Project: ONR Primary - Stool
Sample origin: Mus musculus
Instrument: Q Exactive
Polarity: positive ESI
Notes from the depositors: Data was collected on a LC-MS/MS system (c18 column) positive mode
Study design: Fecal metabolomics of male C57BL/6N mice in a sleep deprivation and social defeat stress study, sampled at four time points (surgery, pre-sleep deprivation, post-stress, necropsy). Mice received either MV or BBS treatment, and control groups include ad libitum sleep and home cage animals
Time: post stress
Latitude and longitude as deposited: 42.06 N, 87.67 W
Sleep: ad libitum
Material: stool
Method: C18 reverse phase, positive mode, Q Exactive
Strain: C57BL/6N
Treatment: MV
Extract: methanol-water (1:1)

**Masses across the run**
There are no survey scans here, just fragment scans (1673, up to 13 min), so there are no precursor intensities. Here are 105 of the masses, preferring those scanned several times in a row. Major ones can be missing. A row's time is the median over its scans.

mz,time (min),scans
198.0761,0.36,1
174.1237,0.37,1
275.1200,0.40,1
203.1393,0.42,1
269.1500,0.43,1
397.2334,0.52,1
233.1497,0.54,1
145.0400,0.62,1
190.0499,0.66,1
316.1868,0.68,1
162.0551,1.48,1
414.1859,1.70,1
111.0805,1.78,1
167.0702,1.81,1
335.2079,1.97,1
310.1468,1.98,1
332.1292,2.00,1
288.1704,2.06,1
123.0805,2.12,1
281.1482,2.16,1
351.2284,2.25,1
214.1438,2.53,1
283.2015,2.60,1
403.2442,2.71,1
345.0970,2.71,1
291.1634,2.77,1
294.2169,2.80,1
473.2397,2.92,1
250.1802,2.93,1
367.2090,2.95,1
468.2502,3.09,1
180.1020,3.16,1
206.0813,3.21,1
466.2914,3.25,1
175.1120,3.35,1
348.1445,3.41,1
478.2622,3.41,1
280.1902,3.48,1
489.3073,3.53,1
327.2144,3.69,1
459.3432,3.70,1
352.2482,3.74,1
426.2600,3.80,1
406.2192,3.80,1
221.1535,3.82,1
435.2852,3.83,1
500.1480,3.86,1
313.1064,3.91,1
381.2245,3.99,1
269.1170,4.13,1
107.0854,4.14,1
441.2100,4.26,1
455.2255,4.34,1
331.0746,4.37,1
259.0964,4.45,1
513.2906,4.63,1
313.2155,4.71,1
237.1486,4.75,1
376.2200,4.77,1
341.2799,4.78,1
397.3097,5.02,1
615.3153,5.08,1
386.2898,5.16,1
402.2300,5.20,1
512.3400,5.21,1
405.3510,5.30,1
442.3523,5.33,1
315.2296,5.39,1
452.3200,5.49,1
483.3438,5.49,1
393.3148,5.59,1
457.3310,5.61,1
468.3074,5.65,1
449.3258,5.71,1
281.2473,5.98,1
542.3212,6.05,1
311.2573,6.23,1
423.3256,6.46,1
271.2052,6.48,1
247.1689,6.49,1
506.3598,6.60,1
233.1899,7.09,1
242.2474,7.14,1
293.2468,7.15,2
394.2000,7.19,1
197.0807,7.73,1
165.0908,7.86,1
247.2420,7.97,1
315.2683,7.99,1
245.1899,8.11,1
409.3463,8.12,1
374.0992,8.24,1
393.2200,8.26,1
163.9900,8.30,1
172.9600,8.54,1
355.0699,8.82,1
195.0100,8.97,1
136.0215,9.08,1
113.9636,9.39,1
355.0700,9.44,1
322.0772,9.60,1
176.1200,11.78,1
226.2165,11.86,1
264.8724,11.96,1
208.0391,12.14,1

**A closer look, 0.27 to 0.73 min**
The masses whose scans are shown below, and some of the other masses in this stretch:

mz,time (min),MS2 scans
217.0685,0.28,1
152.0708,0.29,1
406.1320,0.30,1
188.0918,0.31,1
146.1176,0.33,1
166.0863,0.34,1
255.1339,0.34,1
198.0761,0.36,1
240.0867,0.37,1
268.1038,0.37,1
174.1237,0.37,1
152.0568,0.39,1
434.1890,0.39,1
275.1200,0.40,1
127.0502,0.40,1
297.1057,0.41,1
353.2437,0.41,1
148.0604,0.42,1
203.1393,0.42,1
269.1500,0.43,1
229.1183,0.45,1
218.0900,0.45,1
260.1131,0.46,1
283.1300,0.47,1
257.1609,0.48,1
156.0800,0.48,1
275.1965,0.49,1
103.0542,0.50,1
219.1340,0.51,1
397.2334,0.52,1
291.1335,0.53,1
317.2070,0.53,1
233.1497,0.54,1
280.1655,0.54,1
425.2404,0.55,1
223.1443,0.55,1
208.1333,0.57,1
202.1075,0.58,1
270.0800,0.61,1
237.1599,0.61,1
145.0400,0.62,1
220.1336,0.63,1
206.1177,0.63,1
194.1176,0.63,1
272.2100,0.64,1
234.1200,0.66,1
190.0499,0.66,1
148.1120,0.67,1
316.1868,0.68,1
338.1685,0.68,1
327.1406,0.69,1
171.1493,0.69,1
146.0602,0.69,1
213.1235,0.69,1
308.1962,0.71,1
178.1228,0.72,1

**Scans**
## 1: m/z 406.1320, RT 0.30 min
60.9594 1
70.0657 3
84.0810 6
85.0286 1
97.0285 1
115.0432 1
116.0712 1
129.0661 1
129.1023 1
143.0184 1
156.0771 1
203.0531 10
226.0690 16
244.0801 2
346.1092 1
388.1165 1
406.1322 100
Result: C14H25NNaO11+; most likely C14H25NO11 as [M+Na]+. No structure assigned. Class: Organooxygen compounds.
Chance of each structure for C14H25NO11 [M+Na]+:
GlcNAcbeta1-3Galbeta, CC(=O)NC1C(OC2C(O)C(O)OC(CO)C2O)OC(CO)C(O)C1O: 0.18
beta-GalNAc-(1->4)-Gal, CC(=O)NC1C(OC2C(CO)OC(O)C(O)C2O)OC(CO)C(O)C1O: 0.06
Glycan Lacto-N-biose, CC(=O)NC1C(O)OC(CO)C(O)C1OC1OC(CO)C(O)C(O)C1O: 0.04
1D-myo-inositol 2-acetamido-2-deoxy-glucopyranoside, CC(=O)NC1C(OC2C(O)C(O)C(O)C(O)C2O)OC(CO)C(O)C1O: 0.03
CC(=O)NC1C(CO)OC(O)C(O)C1OC1OC(CO)C(O)C(O)C1O: 0.03
none of these: 0.66
Peak assignments:
70.0657: C4H8N+
84.0810: C5H10N+
85.0286: C4H5O2+
97.0285: C5H5O2+
116.0712: C5H10NO2+
203.0531: C6H12NaO6+
226.0690: C8H13NNaO5+
244.0801: C8H15NNaO6+
406.1322: C14H25NNaO11+ (precursor)

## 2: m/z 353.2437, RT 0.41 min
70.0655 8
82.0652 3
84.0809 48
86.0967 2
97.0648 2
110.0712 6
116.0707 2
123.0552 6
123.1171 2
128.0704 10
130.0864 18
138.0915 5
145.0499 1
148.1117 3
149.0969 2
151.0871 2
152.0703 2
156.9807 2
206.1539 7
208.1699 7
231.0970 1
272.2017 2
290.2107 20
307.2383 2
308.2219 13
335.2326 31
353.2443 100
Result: Composition C19H33N2O4+; not identified further. Class: Carboxylic acids and derivatives.
Chance of each structure for C19H32N2O4 [M+H]+:
CC(C)CC(=NCCCCC(N)C(=O)O)C1=C(O)CC(C)(C)CC1=O: 0.35
none of these: 0.65
Peak assignments:
70.0655: C4H8N+
82.0652: C5H8N+
84.0809: C5H10N+
123.0552: C6H7N2O+
123.1171: C9H15+
128.0704: C6H10NO2+
130.0864: C6H12NO2+
138.0915: C8H12NO+
148.1117: C10H14N+
149.0969: C10H13O+
206.1539: C13H20NO+
208.1699: C13H22NO+
272.2017: C18H26NO+
290.2107: C18H28NO2+ (loss of CH5NO2)
307.2383: C18H31N2O2+ (loss of CH2O2)
308.2219: C18H30NO3+ (loss of CH3NO)
335.2326: C19H31N2O3+ (loss of H2O)
353.2443: C19H33N2O4+ (precursor)

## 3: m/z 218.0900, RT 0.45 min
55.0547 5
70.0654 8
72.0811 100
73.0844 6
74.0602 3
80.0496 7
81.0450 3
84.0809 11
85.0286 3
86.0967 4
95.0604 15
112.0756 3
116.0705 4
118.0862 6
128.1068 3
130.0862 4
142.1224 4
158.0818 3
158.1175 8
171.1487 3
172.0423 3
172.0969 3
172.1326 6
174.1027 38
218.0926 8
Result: Low-mass fragments fit 95.0604 C5H7N2+, 84.0809 C5H10N+, 80.0496 C5H6N+, 72.0811 C4H10N+, 70.0654 C4H8N+, 55.0547 C4H7+. No confident formula. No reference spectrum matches.

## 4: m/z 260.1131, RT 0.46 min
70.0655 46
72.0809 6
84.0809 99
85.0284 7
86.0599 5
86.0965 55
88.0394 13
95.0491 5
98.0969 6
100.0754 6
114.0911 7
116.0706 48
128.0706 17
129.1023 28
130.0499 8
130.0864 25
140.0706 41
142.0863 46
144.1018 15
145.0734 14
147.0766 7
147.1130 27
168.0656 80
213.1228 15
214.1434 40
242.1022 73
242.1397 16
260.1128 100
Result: C11H18NO6+; most likely C11H17NO6 as [M+H]+. No structure assigned. Class: Carboxylic acids and derivatives.
Peak assignments:
70.0655: C4H8N+
72.0809: C4H10N+
84.0809: C5H10N+
85.0284: C4H5O2+
86.0599: C4H8NO+
86.0965: C5H12N+
88.0394: C3H6NO2+
95.0491: C6H7O+
98.0969: C6H12N+
100.0754: C5H10NO+
114.0911: C6H12NO+
116.0706: C5H10NO2+
128.0706: C6H10NO2+
130.0499: C5H8NO3+
130.0864: C6H12NO2+
140.0706: C7H10NO2+
142.0863: C7H12NO2+
144.1018: C7H14NO2+
168.0656: C8H10NO3+ (loss of C3H8O3)
242.1022: C11H16NO5+ (loss of H2O)
260.1128: C11H18NO6+ (precursor)

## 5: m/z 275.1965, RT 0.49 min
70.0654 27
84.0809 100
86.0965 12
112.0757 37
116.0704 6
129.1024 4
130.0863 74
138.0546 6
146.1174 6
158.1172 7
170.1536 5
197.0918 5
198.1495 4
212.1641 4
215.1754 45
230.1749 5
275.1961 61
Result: C13H27N2O4+; most likely C13H26N2O4 as [M+H]+. No structure assigned.
Peak assignments:
70.0654: C4H8N+
84.0809: C5H10N+
86.0965: C5H12N+
112.0757: C6H10NO+
116.0704: C5H10NO2+
130.0863: C6H12NO2+
138.0546: C7H8NO2+
146.1174: C7H16NO2+
158.1172: C8H16NO2+
170.1536: C10H20NO+
215.1754: C11H23N2O2+ (loss of C2H4O2)
230.1749: C12H24NO3+ (loss of CH3NO)
275.1961: C13H27N2O4+ (precursor)

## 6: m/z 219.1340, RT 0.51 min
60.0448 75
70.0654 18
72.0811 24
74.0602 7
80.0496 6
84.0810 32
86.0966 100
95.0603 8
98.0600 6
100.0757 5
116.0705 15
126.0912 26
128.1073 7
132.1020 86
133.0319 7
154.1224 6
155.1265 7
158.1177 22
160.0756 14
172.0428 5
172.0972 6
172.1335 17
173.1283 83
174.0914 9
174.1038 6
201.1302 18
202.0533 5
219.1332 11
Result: C9H19N2O4+; most likely C9H18N2O4 as [M+H]+. No structure assigned.
Chance of each structure for C9H18N2O4 [M+H]+:
Serylleucine, CC(C)CC(NC(=O)C(N)CO)C(=O)O: 0.10
Ser-Ile, CCC(C)C(NC(=O)C(N)CO)C(=O)O: 0.07
none of these: 0.83
Peak assignments:
60.0448: C2H6NO+
70.0654: C4H8N+
72.0811: C4H10N+
74.0602: C3H8NO+
80.0496: C5H6N+
84.0810: C5H10N+
86.0966: C5H12N+
95.0603: C5H7N2+
98.0600: C5H8NO+
100.0757: C5H10NO+
116.0705: C5H10NO2+
126.0912: C7H12NO+ (loss of C2H7NO3)
128.1073: C7H14NO+ (loss of C2H5NO3)
132.1020: C6H14NO2+ (loss of C3H5NO2)
158.1177: C8H16NO2+ (loss of CH3NO2)
172.0972: C8H14NO3+ (loss of CH5NO)
173.1283: C8H17N2O2+ (loss of CH2O2)
219.1332: C9H19N2O4+ (precursor)

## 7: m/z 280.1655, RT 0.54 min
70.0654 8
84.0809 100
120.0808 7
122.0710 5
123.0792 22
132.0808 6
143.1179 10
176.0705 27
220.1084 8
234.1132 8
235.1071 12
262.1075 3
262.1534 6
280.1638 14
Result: Composition C14H22N3O3+; not identified further.
Peak assignments:
70.0654: C4H8N+
84.0809: C5H10N+
120.0808: C8H10N+
122.0710: C6H8N3+
123.0792: C6H9N3+•
132.0808: C9H10N+
143.1179: C7H15N2O+
176.0705: C10H10NO2+
220.1084: C11H14N3O2+ (loss of C3H8O)
234.1132: C13H16NO3+ (loss of CH6N2)
235.1071: C12H15N2O3+ (loss of C2H7N)
280.1638: C14H22N3O3+ (precursor)

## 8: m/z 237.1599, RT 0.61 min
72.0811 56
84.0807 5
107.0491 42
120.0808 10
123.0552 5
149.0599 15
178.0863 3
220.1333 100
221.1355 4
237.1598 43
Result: Tentatively N-(4-aminobutyl)-3-(4-hydroxyphenyl)propanimidic acid, NCCCCNC(=O)CCc1ccc(O)cc1 (C13H20N2O2, [M+H]+).
Chance of each structure for C13H20N2O2 [M+H]+:
N-(4-aminobutyl)-3-(4-hydroxyphenyl)propanimidic acid, NCCCCNC(=O)CCc1ccc(O)cc1: 0.63
N-(4-aminobutyl)-3-(2-hydroxyphenyl)propanamide, NCCCCNC(=O)CCc1ccccc1O: 0.04
none of these: 0.33
Peak assignments:
72.0811: C4H10N+
84.0807: C5H10N+
107.0491: C7H7O+
120.0808: C8H10N+
123.0552: C6H7N2O+
149.0599: C9H9O2+ (loss of C4H12N2)
220.1333: C13H18NO2+ (loss of NH3)
237.1598: C13H21N2O2+ (precursor)

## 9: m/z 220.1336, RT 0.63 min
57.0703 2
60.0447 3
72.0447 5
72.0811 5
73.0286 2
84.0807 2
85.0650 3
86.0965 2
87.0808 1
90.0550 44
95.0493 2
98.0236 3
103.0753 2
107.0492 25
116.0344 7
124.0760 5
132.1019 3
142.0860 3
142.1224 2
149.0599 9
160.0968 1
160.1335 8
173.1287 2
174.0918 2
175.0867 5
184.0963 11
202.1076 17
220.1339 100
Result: Comes out with scan 8, and the two masses fit one molecule, C13H20N2O2, as [M+H]+ there and [M+H-NH3]+ here. The ion is then C13H18NO2+.
Peak assignments:
57.0703: C4H9+
60.0447: C2H6NO+
72.0447: C3H6NO+
72.0811: C4H10N+
85.0650: C5H9O+
86.0965: C5H12N+
90.0550: C3H8NO2+
95.0493: C6H7O+
98.0236: C4H4NO2+
103.0753: C5H11O2+
107.0492: C7H7O+
124.0760: C7H10NO+ (loss of C6H8O)
132.1019: C6H14NO2+ (loss of C7H4)
142.0860: C7H12NO2+ (loss of C6H6)
149.0599: C9H9O2+ (loss of C4H9N)
174.0918: C11H12NO+ (loss of C2H6O)
220.1339: C13H18NO2+ (precursor)

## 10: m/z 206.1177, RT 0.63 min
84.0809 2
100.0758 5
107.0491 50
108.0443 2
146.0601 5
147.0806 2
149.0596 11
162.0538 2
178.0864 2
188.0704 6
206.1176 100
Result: C12H16NO2+; most likely C12H15NO2 as [M+H]+. No structure assigned.
Chance of each structure:
N-cyclopropyl-3-(4-hydroxyphenyl)propanamide, O=C(CCc1ccc(O)cc1)NC1CC1 as [M+H]+: 0.43
O=C(CCc1ccc(O)cc1)NCCCO as [M+H-H2O]+ (in silico): 0.03
none of these: 0.54
Peak assignments:
84.0809: C5H10N+
100.0758: C5H10NO+
107.0491: C7H7O+ (loss of C5H9NO)
146.0601: C9H8NO+ (loss of C3H8O)
149.0596: C9H9O2+ (loss of C3H7N)
206.1176: C12H16NO2+ (precursor)

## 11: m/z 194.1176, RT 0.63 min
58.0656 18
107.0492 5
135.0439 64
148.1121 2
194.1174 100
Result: [M]+ of C11H16NO2; a weak lead is (4-carboxyphenyl)methyl-trimethylazanium, C[N+](C)(C)Cc1ccc(C(=O)O)cc1 or something close to it.
Chance of each structure for C11H16NO2 [M]+:
(4-carboxyphenyl)methyl-trimethylazanium, C[N+](C)(C)Cc1ccc(C(=O)O)cc1: 0.50
(3-carboxyphenyl)methyl-trimethylazanium, C[N+](C)(C)Cc1cccc(C(=O)O)c1: 0.06
none of these: 0.44
Peak assignments:
58.0656: C3H8N+
107.0492: C7H7O+ (loss of C4H9NO)
135.0439: C8H7O2+ (loss of C3H9N)
194.1174: C11H16NO2+ (precursor)

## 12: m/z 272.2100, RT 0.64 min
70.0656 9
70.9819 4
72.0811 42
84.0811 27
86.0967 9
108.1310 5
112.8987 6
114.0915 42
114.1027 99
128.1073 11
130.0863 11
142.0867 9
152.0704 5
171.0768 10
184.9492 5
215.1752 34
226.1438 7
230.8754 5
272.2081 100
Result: Best ion formula, uncertain: C12H26N5O2+.
Peak assignments:
70.0656: C4H8N+
72.0811: C4H10N+
84.0811: C5H10N+
86.0967: C5H12N+
114.0915: C6H12NO+
114.1027: C5H12N3+
128.1073: C7H14NO+
130.0863: C6H12NO2+
142.0867: C7H12NO2+
215.1752: C11H23N2O2+ (loss of CH3N3)
272.2081: C12H26N5O2+ (precursor)

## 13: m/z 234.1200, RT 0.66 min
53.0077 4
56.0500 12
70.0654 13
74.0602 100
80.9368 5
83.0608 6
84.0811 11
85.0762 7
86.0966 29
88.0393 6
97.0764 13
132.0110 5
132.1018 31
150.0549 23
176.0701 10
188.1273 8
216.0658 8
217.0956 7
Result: Low-mass fragments fit 132.1018 C6H14NO2+, 97.0764 C5H9N2+, 88.0393 C3H6NO2+, 86.0966 C5H12N+, 85.0762 C4H9N2+, 84.0811 C5H10N+, 83.0608 C4H7N2+, 74.0602 C3H8NO+, 70.0654 C4H8N+, 56.0500 C3H6N+. Commonly read as 86.0966 (leucine or isoleucine immonium), though other structures fit. No confident formula. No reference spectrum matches.

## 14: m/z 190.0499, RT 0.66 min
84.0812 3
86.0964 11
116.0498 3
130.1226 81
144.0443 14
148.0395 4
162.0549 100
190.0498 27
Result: Tentatively Kynurenic acid, O=C(O)c1cc(=O)c2ccccc2[nH]1 (C10H7NO3, [M+H]+). Class: Quinolines and derivatives.
Chance of each structure for C10H7NO3 [M+H]+:
Kynurenic acid, O=C(O)c1cc(=O)c2ccccc2[nH]1: 0.67
8-hydroxy-2-quinolinecarboxylic acid, O=C(O)c1ccc2cccc(O)c2n1: 0.05
3-Hydroxyquinoline-2-carboxylic acid, O=C(O)c1nc2ccccc2cc1O: 0.03
none of these: 0.25
Peak assignments:
144.0443: C9H6NO+ (loss of CH2O2)
162.0549: C9H8NO2+ (loss of CO)
190.0498: C10H8NO3+ (precursor)

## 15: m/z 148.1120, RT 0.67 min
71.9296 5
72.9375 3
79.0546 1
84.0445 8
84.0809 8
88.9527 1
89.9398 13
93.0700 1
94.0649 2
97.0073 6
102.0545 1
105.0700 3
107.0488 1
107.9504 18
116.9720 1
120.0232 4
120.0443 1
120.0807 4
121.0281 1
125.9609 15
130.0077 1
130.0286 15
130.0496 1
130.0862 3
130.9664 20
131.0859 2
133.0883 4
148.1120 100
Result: Composition C10H14N+; not identified further. May be an in-source fragment.

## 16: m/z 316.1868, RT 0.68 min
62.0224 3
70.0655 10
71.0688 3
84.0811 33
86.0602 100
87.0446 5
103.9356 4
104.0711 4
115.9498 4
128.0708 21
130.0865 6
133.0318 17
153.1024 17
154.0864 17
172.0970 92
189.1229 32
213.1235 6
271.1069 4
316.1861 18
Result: C14H26N3O5+; most likely C14H25N3O5 as [M+H]+. No structure assigned. A better scan would help confirm this.
Peak assignments:
70.0655: C4H8N+
84.0811: C5H10N+
86.0602: C4H8NO+
87.0446: C4H7O2+
104.0711: C4H10NO2+
128.0708: C6H10NO2+
130.0865: C6H12NO2+
153.1024: C8H13N2O+
154.0864: C8H12NO2+
172.0970: C8H14NO3+
189.1229: C8H17N2O3+
213.1235: C10H17N2O3+
316.1861: C14H26N3O5+ (precursor)

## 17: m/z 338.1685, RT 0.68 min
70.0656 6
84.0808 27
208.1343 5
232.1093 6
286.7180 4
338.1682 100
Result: Comes out with scan 16, and the two masses fit one molecule, C14H25N3O5, as [M+H]+ there and [M+Na]+ here. That would make the ion C14H25N3NaO5+.
Peak assignments:
70.0656: C4H8N+
84.0808: C5H10N+
338.1682: C14H25N3NaO5+ (precursor)

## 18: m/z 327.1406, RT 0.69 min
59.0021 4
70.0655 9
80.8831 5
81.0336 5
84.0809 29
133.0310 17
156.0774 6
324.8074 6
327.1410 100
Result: Low-mass fragments fit 84.0809 C5H10N+, 81.0336 C5H5O+, 70.0655 C4H8N+. Commonly read as 84.0809 (lysine or pipecolate immonium), 70.0655 (proline immonium), though other structures fit. No confident formula. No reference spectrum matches.

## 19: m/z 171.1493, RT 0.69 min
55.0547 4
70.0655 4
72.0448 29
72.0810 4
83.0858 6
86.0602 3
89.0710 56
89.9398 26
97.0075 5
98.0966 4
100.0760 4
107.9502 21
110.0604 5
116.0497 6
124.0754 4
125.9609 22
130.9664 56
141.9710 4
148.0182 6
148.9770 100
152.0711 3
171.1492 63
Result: Best ion formula, uncertain: C9H19N2O+. Some main peaks are unassigned, so the spectrum may be mixed.

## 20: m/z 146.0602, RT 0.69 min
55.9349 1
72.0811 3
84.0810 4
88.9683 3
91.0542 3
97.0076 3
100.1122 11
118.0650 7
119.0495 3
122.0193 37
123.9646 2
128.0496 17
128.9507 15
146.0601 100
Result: Best ion formula, uncertain: C9H8NO+.

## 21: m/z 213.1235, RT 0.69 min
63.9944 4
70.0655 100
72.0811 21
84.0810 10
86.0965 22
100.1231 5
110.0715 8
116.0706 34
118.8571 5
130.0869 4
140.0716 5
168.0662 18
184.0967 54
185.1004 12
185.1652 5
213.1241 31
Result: [M+H]+ of C10H16N2O3; a weak lead is Pro-Pro, O=C(O)C1CCCN1C(=O)C1CCCN1 or something close to it. Class: Carboxylic acids and derivatives.
Peak assignments:
70.0655: C4H8N+
72.0811: C4H10N+
84.0810: C5H10N+
86.0965: C5H12N+
116.0706: C5H10NO2+ (loss of C5H7NO)
130.0869: C6H12NO2+ (loss of C4H5NO)
140.0716: C7H10NO2+ (loss of C3H7NO)
168.0662: C8H10NO3+ (loss of C2H7N)
184.0967: C9H14NO3+ (loss of CH3N)
213.1241: C10H17N2O3+ (precursor)

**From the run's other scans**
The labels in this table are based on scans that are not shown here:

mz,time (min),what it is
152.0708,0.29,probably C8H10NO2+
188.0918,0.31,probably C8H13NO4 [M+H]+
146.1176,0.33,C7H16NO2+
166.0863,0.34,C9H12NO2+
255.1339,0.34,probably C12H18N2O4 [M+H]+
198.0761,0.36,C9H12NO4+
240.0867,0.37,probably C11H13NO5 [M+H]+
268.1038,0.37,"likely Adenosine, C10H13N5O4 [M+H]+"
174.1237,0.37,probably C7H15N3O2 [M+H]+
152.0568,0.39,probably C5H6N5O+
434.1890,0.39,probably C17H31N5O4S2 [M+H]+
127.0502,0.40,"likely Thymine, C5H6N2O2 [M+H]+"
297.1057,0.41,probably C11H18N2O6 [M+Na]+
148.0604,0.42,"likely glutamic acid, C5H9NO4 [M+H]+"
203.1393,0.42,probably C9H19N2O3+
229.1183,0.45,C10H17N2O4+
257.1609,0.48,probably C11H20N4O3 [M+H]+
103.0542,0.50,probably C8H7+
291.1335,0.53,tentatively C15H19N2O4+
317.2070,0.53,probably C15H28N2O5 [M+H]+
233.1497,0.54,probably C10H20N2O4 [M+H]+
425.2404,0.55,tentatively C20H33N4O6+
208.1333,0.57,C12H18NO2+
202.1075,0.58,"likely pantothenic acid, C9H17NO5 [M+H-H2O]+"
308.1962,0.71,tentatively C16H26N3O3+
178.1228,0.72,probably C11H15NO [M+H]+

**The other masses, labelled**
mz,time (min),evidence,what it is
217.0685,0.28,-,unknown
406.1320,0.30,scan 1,probably C14H25NO11 [M+Na]+
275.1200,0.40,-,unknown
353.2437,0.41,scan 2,C19H33N2O4+
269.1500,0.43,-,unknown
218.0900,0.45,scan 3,unknown
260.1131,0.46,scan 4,probably C11H17NO6 [M+H]+
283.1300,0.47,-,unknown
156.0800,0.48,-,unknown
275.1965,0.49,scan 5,probably C13H26N2O4 [M+H]+
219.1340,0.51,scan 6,probably C9H18N2O4 [M+H]+
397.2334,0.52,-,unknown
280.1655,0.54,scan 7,C14H22N3O3+
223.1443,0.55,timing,probably [M+NH4]+ of the molecule that gives 206.1177 (C12H15NO2)
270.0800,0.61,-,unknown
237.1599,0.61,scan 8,"tentatively N-(4-aminobutyl)-3-(4-hydroxyphenyl)propanimidic acid, C13H20N2O2 [M+H]+"
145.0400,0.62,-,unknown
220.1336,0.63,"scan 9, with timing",probably [M+H-NH3]+ of the molecule that gives 237.1599 (C13H20N2O2)
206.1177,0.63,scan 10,probably C12H15NO2 [M+H]+
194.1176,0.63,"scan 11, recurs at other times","tentatively (4-carboxyphenyl)methyl-trimethylazanium or an isomer, C11H16NO2 [M]+, usually a lab contaminant (perhaps background, or a peak's tail)"
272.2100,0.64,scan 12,tentatively C12H26N5O2+
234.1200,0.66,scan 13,unknown
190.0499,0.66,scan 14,"tentatively Kynurenic acid, C10H7NO3 [M+H]+"
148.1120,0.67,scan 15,probably C10H14N+
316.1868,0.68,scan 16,probably C14H25N3O5 [M+H]+
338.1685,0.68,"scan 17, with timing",probably [M+Na]+ of the molecule that gives 316.1868 (C14H25N3O5)
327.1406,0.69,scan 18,unknown
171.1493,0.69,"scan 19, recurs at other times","tentatively C9H19N2O+ (the spectrum may be mixed) (perhaps background, or a peak's tail)"
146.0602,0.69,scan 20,tentatively C9H8NO+
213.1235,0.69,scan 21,"tentatively Pro-Pro or an isomer, C10H16N2O3 [M+H]+"

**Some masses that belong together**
- At 0.61 min, 2 masses probably come from one molecule, tentatively N-(4-aminobutyl)-3-(4-hydroxyphenyl)propanimidic acid (C13H20N2O2): 237.1599 [M+H]+ and 220.1336 [M+H-NH3]+.
- At 0.63 min, 2 masses probably come from one molecule, C12H15NO2: 206.1177 [M+H]+ and 223.1443 [M+NH4]+.
- At 0.68 min, 2 masses probably come from one molecule, C14H25N3O5: 316.1868 [M+H]+ and 338.1685 [M+Na]+.